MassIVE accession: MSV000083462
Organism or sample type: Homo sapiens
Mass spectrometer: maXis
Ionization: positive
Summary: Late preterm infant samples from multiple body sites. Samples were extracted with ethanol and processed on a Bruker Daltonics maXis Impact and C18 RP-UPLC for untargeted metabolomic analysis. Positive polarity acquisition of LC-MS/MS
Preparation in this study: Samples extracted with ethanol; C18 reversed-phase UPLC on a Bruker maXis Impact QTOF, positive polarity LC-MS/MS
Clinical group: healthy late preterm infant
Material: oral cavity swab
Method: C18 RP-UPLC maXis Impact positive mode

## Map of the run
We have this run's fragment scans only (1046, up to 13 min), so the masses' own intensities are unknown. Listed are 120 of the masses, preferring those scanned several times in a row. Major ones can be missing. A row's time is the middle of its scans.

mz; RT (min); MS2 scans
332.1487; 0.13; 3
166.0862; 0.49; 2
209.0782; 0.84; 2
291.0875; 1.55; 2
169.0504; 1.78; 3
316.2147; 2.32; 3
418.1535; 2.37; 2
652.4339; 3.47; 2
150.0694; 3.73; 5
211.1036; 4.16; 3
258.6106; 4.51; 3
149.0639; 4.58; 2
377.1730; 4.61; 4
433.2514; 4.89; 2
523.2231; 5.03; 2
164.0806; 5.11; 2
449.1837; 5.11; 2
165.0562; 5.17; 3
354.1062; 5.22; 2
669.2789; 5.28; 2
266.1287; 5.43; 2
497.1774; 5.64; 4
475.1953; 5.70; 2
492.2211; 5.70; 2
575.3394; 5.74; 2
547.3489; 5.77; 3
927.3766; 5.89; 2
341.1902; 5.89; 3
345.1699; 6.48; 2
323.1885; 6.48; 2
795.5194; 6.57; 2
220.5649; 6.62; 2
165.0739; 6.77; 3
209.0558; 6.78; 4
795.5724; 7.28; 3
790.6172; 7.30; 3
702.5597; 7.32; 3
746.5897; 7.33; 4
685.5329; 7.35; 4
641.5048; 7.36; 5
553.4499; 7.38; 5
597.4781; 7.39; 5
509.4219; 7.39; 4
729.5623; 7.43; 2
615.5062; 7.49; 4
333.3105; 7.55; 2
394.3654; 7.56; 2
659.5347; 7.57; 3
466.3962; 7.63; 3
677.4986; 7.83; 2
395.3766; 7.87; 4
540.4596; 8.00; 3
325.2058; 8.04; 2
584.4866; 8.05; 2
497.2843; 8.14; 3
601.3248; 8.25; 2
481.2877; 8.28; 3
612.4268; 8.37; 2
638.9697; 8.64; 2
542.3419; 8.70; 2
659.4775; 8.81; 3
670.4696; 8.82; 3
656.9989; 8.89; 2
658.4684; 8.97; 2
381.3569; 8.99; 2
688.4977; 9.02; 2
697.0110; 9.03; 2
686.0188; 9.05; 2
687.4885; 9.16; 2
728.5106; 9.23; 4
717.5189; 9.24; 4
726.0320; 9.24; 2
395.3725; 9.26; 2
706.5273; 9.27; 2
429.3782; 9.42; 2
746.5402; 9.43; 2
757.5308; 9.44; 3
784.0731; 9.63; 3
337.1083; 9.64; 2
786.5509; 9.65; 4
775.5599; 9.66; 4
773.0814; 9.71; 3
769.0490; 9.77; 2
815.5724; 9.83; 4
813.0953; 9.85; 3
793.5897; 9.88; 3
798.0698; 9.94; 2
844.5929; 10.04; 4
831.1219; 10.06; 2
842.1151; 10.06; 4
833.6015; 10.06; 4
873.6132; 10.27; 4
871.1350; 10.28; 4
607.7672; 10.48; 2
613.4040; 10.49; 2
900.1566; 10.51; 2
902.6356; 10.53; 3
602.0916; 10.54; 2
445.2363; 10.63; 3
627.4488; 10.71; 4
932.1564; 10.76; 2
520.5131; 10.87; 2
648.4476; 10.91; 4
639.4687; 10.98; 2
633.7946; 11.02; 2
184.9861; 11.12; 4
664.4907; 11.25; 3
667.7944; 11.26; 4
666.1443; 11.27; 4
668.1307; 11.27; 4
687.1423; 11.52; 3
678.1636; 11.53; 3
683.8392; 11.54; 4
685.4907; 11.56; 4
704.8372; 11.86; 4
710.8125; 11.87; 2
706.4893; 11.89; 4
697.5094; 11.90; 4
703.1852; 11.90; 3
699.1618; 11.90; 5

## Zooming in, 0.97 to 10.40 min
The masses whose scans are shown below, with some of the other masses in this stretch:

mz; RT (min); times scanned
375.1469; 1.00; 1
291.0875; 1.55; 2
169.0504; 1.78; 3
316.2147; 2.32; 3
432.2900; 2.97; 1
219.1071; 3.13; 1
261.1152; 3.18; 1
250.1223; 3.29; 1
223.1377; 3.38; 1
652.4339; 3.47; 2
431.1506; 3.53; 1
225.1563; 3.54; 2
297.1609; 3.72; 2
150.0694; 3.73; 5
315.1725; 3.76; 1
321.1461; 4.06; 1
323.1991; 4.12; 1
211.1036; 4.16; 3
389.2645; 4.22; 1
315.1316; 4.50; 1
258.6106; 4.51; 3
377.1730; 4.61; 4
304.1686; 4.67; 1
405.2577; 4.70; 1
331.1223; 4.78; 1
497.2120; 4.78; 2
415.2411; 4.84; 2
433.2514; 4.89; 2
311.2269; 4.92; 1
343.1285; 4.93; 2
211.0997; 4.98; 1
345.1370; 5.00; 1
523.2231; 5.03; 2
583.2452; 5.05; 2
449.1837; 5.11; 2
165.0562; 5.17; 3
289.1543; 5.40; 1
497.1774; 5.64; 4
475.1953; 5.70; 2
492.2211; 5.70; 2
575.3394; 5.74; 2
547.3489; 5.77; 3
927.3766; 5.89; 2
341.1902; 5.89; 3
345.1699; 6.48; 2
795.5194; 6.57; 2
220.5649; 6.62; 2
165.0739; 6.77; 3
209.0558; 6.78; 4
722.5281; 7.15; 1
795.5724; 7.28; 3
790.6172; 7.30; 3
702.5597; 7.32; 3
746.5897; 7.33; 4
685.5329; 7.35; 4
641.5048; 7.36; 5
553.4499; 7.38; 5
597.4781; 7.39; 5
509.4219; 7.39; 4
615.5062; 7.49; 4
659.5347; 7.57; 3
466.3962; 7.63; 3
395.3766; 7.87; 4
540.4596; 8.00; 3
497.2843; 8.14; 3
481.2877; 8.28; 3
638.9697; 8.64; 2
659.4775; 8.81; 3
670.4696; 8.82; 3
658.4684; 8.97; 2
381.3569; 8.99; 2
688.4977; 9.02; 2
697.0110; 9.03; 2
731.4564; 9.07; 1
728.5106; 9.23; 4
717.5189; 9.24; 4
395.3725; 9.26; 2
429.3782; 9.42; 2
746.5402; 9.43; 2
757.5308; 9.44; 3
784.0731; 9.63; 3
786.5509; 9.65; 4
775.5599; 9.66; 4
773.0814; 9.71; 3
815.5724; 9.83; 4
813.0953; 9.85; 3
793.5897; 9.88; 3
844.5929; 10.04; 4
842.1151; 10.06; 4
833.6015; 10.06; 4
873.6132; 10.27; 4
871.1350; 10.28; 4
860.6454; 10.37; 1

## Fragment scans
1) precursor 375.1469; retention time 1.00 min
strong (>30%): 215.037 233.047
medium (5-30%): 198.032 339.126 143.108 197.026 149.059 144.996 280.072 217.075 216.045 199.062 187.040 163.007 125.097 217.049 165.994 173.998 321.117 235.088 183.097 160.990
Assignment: Losses from the precursor: 2 H2O to 339.126. Ranked ion formulas (unconfirmed): C19H24N2O4P+, score 0.20.

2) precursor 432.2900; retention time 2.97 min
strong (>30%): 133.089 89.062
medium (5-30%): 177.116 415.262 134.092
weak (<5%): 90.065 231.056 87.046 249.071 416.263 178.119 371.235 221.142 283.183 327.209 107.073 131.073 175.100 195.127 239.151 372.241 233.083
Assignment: Best ion formula, uncertain: C24H38N3O4+. A better scan would help confirm this. Estimated probability 0.64.
Peak formulas, by exact mass:
- 415.262 C24H35N2O4+

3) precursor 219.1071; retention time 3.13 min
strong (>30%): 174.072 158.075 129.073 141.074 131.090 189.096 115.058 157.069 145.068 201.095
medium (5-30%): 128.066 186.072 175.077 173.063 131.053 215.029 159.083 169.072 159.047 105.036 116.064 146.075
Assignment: Losses from the precursor: H2O to 201.095, CH2O to 189.096. Ranked ion formulas (unconfirmed): C10H19O3S+, score 0.49.

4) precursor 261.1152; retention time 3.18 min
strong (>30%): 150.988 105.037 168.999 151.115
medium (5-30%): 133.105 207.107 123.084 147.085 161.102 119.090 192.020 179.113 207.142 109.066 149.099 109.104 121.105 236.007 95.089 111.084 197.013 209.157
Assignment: No annotation.

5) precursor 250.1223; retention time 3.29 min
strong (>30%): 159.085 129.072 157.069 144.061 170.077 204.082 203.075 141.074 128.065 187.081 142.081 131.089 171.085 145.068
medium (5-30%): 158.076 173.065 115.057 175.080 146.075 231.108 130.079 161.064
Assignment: Losses from the precursor: C2H6O to 204.082. Ranked ion formulas (unconfirmed): C9H20N3O3S+, score 0.16.

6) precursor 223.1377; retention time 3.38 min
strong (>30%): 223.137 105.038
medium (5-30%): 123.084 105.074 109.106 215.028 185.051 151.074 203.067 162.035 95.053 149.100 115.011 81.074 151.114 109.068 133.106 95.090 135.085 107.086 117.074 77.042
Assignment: Unassigned.

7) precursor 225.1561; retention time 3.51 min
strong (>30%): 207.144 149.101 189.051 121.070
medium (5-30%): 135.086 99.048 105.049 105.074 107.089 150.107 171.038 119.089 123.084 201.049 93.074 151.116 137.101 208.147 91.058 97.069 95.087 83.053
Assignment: Losses from the precursor: H2O to 207.144.

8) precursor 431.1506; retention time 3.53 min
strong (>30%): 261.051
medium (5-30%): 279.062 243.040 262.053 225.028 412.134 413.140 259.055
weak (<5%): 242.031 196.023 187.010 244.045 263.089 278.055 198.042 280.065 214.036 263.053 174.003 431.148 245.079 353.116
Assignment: Unknown.

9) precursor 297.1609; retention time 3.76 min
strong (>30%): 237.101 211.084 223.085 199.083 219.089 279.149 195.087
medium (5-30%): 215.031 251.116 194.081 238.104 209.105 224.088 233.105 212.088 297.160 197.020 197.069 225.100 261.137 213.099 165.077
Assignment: C18H21N2O2+; most likely C18H20N2O2 as [M+H]+. No structure assigned. Some main peaks are unassigned, so the spectrum may be mixed.

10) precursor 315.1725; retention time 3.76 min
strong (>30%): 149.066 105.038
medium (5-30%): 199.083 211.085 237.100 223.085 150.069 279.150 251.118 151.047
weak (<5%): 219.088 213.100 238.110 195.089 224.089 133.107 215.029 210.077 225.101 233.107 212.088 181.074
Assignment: Best ion formula, uncertain: C18H23N2O3+. This ion alone may not settle the call. Some main peaks are unassigned, so the spectrum may be mixed.

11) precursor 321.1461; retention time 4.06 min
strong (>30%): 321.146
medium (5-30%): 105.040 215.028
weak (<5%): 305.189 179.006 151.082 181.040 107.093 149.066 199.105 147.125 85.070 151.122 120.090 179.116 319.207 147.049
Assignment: Best ion formula, uncertain: C16H26KO4+. This ion alone may not settle the call.

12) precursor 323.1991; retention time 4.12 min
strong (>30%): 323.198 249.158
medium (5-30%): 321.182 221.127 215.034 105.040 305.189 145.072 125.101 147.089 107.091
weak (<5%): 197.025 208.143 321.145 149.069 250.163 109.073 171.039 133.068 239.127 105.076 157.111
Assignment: Losses from the precursor: H2O to 305.189. Ranked ion formulas (unconfirmed): C17H27N2O4+, score 0.16.

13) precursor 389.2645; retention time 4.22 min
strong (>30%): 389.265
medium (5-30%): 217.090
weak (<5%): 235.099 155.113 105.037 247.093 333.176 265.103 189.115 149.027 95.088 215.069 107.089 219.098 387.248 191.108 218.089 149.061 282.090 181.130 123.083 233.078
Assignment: Best ion formula, uncertain: C24H37O4+. A better scan would help confirm this.

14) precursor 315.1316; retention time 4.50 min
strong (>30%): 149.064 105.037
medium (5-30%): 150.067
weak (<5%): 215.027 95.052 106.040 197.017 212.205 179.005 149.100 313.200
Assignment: Best ion formula, uncertain: C17H19N2O4+. A better scan would help confirm this. Some main peaks are unassigned, so the spectrum may be mixed.

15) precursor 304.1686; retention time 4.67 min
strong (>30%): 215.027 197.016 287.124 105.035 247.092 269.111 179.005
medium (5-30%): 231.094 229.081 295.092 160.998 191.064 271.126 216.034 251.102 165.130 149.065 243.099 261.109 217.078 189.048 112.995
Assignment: No confident match or formula.

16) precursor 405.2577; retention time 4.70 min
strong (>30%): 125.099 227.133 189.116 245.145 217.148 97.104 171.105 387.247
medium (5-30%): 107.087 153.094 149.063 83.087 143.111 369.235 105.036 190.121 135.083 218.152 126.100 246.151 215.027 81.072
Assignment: Losses from the precursor: H2O to 387.247, 2 H2O to 369.235. Fragments with one fitting formula: 107.087 C8H11+, 83.087 C6H11+.

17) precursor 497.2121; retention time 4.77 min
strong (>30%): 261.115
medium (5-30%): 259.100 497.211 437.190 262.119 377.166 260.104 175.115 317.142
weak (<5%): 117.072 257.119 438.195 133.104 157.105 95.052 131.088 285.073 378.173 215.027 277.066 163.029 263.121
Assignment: Losses from the precursor: C2H4O2 to 437.190. Ranked ion formulas (unconfirmed): C27H33N2O5S+, score 0.12.

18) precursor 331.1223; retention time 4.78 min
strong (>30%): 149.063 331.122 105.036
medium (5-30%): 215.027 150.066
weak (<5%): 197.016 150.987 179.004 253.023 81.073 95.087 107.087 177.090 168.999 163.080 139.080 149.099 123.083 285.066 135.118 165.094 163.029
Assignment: Best ion formula, uncertain: C18H19O6+. A better scan would help confirm this. Some main peaks are unassigned, so the spectrum may be mixed.

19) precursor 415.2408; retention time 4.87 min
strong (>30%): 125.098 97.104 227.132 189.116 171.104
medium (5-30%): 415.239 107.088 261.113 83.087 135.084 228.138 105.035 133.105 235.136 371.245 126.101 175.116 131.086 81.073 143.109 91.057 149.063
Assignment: Fragments with one fitting formula: 143.109 C8H15O2+, 125.098 C8H13O+, 107.088 C8H11+, 83.087 C6H11+.

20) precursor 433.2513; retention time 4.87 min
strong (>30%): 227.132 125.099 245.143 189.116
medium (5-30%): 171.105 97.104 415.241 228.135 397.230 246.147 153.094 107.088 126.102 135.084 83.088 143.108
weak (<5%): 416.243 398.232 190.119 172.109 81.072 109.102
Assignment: Losses from the precursor: H2O to 415.241, 2 H2O to 397.230. Fragments with one fitting formula: 107.088 C8H11+.

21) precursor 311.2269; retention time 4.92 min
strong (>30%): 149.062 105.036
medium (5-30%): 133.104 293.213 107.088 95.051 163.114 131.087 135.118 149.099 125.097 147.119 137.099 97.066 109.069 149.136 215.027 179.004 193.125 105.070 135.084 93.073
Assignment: Fragments with one fitting formula: 135.118 C10H15+.

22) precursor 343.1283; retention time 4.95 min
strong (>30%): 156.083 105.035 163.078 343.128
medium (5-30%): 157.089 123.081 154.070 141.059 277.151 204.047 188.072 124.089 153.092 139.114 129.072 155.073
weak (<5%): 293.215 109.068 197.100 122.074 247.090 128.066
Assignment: Best ion formula, uncertain: C13H24N2NaO5S+. This spectrum alone may not be enough to confirm it. Estimated probability 0.50.
Peak formulas, by exact mass:
- 343.128 C13H24N2NaO5S+ (precursor)
- 277.151 C13H22N2NaO3+
- 204.047 C11H10NOS+
- 163.078 C7H15O2S+
- 153.092 C9H13O2+
- 129.072 C7H13S+
- 123.081 C8H11O+
- 105.035 C7H5O+

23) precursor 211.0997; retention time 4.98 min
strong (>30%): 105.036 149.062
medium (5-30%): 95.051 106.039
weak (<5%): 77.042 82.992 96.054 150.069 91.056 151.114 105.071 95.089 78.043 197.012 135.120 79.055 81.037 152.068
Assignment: Fragments with one fitting formula: 95.051 C6H7O+. Ranked ion formulas (unconfirmed): C8H19O4S+, score 0.36.

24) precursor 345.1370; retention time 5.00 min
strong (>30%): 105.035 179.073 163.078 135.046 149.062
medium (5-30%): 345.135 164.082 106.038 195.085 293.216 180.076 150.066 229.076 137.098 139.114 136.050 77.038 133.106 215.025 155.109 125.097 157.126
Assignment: Fragments with one fitting formula: 155.109 C9H15O2+, 139.114 C9H15O+, 137.098 C9H13O+. Ranked ion formulas (unconfirmed): C16H25O6S+, score 0.22.

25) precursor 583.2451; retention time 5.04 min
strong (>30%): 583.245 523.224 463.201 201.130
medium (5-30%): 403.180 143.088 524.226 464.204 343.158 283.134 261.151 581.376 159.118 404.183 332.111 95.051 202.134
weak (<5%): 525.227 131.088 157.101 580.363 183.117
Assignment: Losses from the precursor: C2H4O2 to 523.224, C6H12O6 to 403.180. Ranked ion formulas (unconfirmed): C26H39N4O9S+, score 0.38.

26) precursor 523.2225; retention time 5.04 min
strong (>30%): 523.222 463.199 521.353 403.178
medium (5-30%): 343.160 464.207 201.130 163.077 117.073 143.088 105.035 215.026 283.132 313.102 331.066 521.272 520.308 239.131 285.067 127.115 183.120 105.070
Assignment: Losses from the precursor: C2H4O2 to 463.199, C6H12O6 to 343.160.

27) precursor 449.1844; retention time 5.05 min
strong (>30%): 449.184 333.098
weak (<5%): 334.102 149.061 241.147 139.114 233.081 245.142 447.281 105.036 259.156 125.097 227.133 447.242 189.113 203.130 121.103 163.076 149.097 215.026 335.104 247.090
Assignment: Best ion formula, uncertain: C21H30NaO9+. A better scan would help confirm this. Estimated probability 0.81.
Peak formulas, by exact mass:
- 449.184 C21H30NaO9+ (precursor)
- 333.098 C15H18NaO7+
- 259.156 C13H23O5+
- 149.061 C9H9O2+
- 139.114 C9H15O+

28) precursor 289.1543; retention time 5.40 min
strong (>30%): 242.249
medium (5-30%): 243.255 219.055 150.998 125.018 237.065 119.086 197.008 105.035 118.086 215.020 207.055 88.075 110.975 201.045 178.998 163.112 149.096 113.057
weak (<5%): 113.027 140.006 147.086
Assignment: Fragments with one fitting formula: 118.086 C5H12NO2+, 88.075 C4H10NO+.

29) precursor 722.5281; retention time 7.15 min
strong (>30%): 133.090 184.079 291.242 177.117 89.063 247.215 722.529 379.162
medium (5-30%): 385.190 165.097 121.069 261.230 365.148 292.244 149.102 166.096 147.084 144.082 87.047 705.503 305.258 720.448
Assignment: Losses from the precursor: NH3 to 705.503.

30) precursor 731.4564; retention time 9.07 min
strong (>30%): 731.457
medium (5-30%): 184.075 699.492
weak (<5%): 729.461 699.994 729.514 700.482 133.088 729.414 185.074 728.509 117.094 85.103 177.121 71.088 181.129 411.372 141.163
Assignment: Fragments with one fitting formula: 141.163 C10H21+, 85.103 C6H13+.

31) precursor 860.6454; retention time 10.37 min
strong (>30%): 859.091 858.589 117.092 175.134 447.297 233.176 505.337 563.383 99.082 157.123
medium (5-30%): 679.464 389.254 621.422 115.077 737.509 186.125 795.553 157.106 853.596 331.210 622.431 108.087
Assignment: No confident match or formula.

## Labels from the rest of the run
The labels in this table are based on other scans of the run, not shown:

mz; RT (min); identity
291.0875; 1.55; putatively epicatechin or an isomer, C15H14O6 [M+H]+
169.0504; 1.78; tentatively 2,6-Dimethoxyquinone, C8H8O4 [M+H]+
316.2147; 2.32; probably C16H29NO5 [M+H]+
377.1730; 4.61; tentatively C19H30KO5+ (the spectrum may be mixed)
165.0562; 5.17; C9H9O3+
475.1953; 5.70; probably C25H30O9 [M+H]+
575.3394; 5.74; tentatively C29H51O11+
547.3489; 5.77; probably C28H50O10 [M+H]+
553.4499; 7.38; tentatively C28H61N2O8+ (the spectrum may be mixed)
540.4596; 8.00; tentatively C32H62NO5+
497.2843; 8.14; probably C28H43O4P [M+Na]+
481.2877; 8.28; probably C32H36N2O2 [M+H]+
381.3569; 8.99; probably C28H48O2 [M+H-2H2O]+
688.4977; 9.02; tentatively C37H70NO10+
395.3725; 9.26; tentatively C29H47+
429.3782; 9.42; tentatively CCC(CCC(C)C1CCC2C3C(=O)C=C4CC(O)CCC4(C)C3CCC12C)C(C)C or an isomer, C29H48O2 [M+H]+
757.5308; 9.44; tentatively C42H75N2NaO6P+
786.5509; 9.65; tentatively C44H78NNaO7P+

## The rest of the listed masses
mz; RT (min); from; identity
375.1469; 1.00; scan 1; not assigned
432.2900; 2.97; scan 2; tentatively C24H38N3O4+
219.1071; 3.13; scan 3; not assigned
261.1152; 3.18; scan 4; not assigned
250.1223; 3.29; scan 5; not assigned
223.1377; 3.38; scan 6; not assigned
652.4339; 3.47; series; likely an ethoxylated polymer, in a series 44.026 Da apart in neutral mass
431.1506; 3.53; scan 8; not assigned
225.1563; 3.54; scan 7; not assigned
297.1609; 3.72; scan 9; probably C18H20N2O2 [M+H]+ (the spectrum may be mixed)
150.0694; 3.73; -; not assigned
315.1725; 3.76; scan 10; tentatively C18H23N2O3+ (the spectrum may be mixed)
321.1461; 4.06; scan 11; tentatively C16H26KO4+
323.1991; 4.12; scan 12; not assigned
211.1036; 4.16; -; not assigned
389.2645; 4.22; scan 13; tentatively C24H37O4+
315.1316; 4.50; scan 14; tentatively C17H19N2O4+ (the spectrum may be mixed)
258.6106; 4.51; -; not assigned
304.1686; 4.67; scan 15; not assigned
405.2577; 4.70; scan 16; not assigned
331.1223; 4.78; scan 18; tentatively C18H19O6+ (the spectrum may be mixed)
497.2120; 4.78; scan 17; not assigned
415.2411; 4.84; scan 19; not assigned
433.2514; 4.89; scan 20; not assigned
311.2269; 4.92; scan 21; not assigned
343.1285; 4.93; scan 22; tentatively C13H24N2NaO5S+
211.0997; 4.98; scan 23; not assigned
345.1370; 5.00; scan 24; not assigned
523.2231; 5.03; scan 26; not assigned
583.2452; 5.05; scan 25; not assigned
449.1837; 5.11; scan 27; tentatively C21H30NaO9+
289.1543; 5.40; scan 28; not assigned
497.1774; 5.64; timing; probably [M+Na]+ of the molecule that gives 475.1953 (C25H30O9)
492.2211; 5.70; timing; probably [M+NH4]+ of the molecule that gives 475.1953 (C25H30O9)
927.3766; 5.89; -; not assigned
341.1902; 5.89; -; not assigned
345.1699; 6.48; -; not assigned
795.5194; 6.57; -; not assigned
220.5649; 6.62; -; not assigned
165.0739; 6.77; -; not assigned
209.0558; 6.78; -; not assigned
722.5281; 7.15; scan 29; not assigned
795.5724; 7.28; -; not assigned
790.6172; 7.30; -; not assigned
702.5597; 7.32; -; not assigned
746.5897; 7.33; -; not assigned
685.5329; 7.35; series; likely an ethoxylated polymer, in a series 44.026 Da apart in neutral mass
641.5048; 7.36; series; likely an ethoxylated polymer, in a series 44.026 Da apart in neutral mass
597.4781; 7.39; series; likely an ethoxylated polymer, in a series 44.026 Da apart in neutral mass
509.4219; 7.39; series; likely an ethoxylated polymer, in a series 44.026 Da apart in neutral mass
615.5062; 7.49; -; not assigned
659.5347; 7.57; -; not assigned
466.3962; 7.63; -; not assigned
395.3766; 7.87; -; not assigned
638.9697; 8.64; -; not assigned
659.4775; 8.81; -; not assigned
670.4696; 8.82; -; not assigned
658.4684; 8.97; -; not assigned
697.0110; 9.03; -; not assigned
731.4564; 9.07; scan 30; not assigned
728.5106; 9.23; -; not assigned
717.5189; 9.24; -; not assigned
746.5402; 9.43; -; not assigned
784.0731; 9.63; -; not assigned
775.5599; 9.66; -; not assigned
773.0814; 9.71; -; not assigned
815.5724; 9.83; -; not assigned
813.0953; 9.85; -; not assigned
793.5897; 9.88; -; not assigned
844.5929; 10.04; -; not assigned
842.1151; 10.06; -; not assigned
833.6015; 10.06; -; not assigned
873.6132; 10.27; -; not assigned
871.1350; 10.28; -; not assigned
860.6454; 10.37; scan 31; not assigned

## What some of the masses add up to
- At 5.70 min, 3 masses probably come from one molecule, C25H30O9: 475.1953 [M+H]+, 497.1774 [M+Na]+ and 492.2211 [M+NH4]+.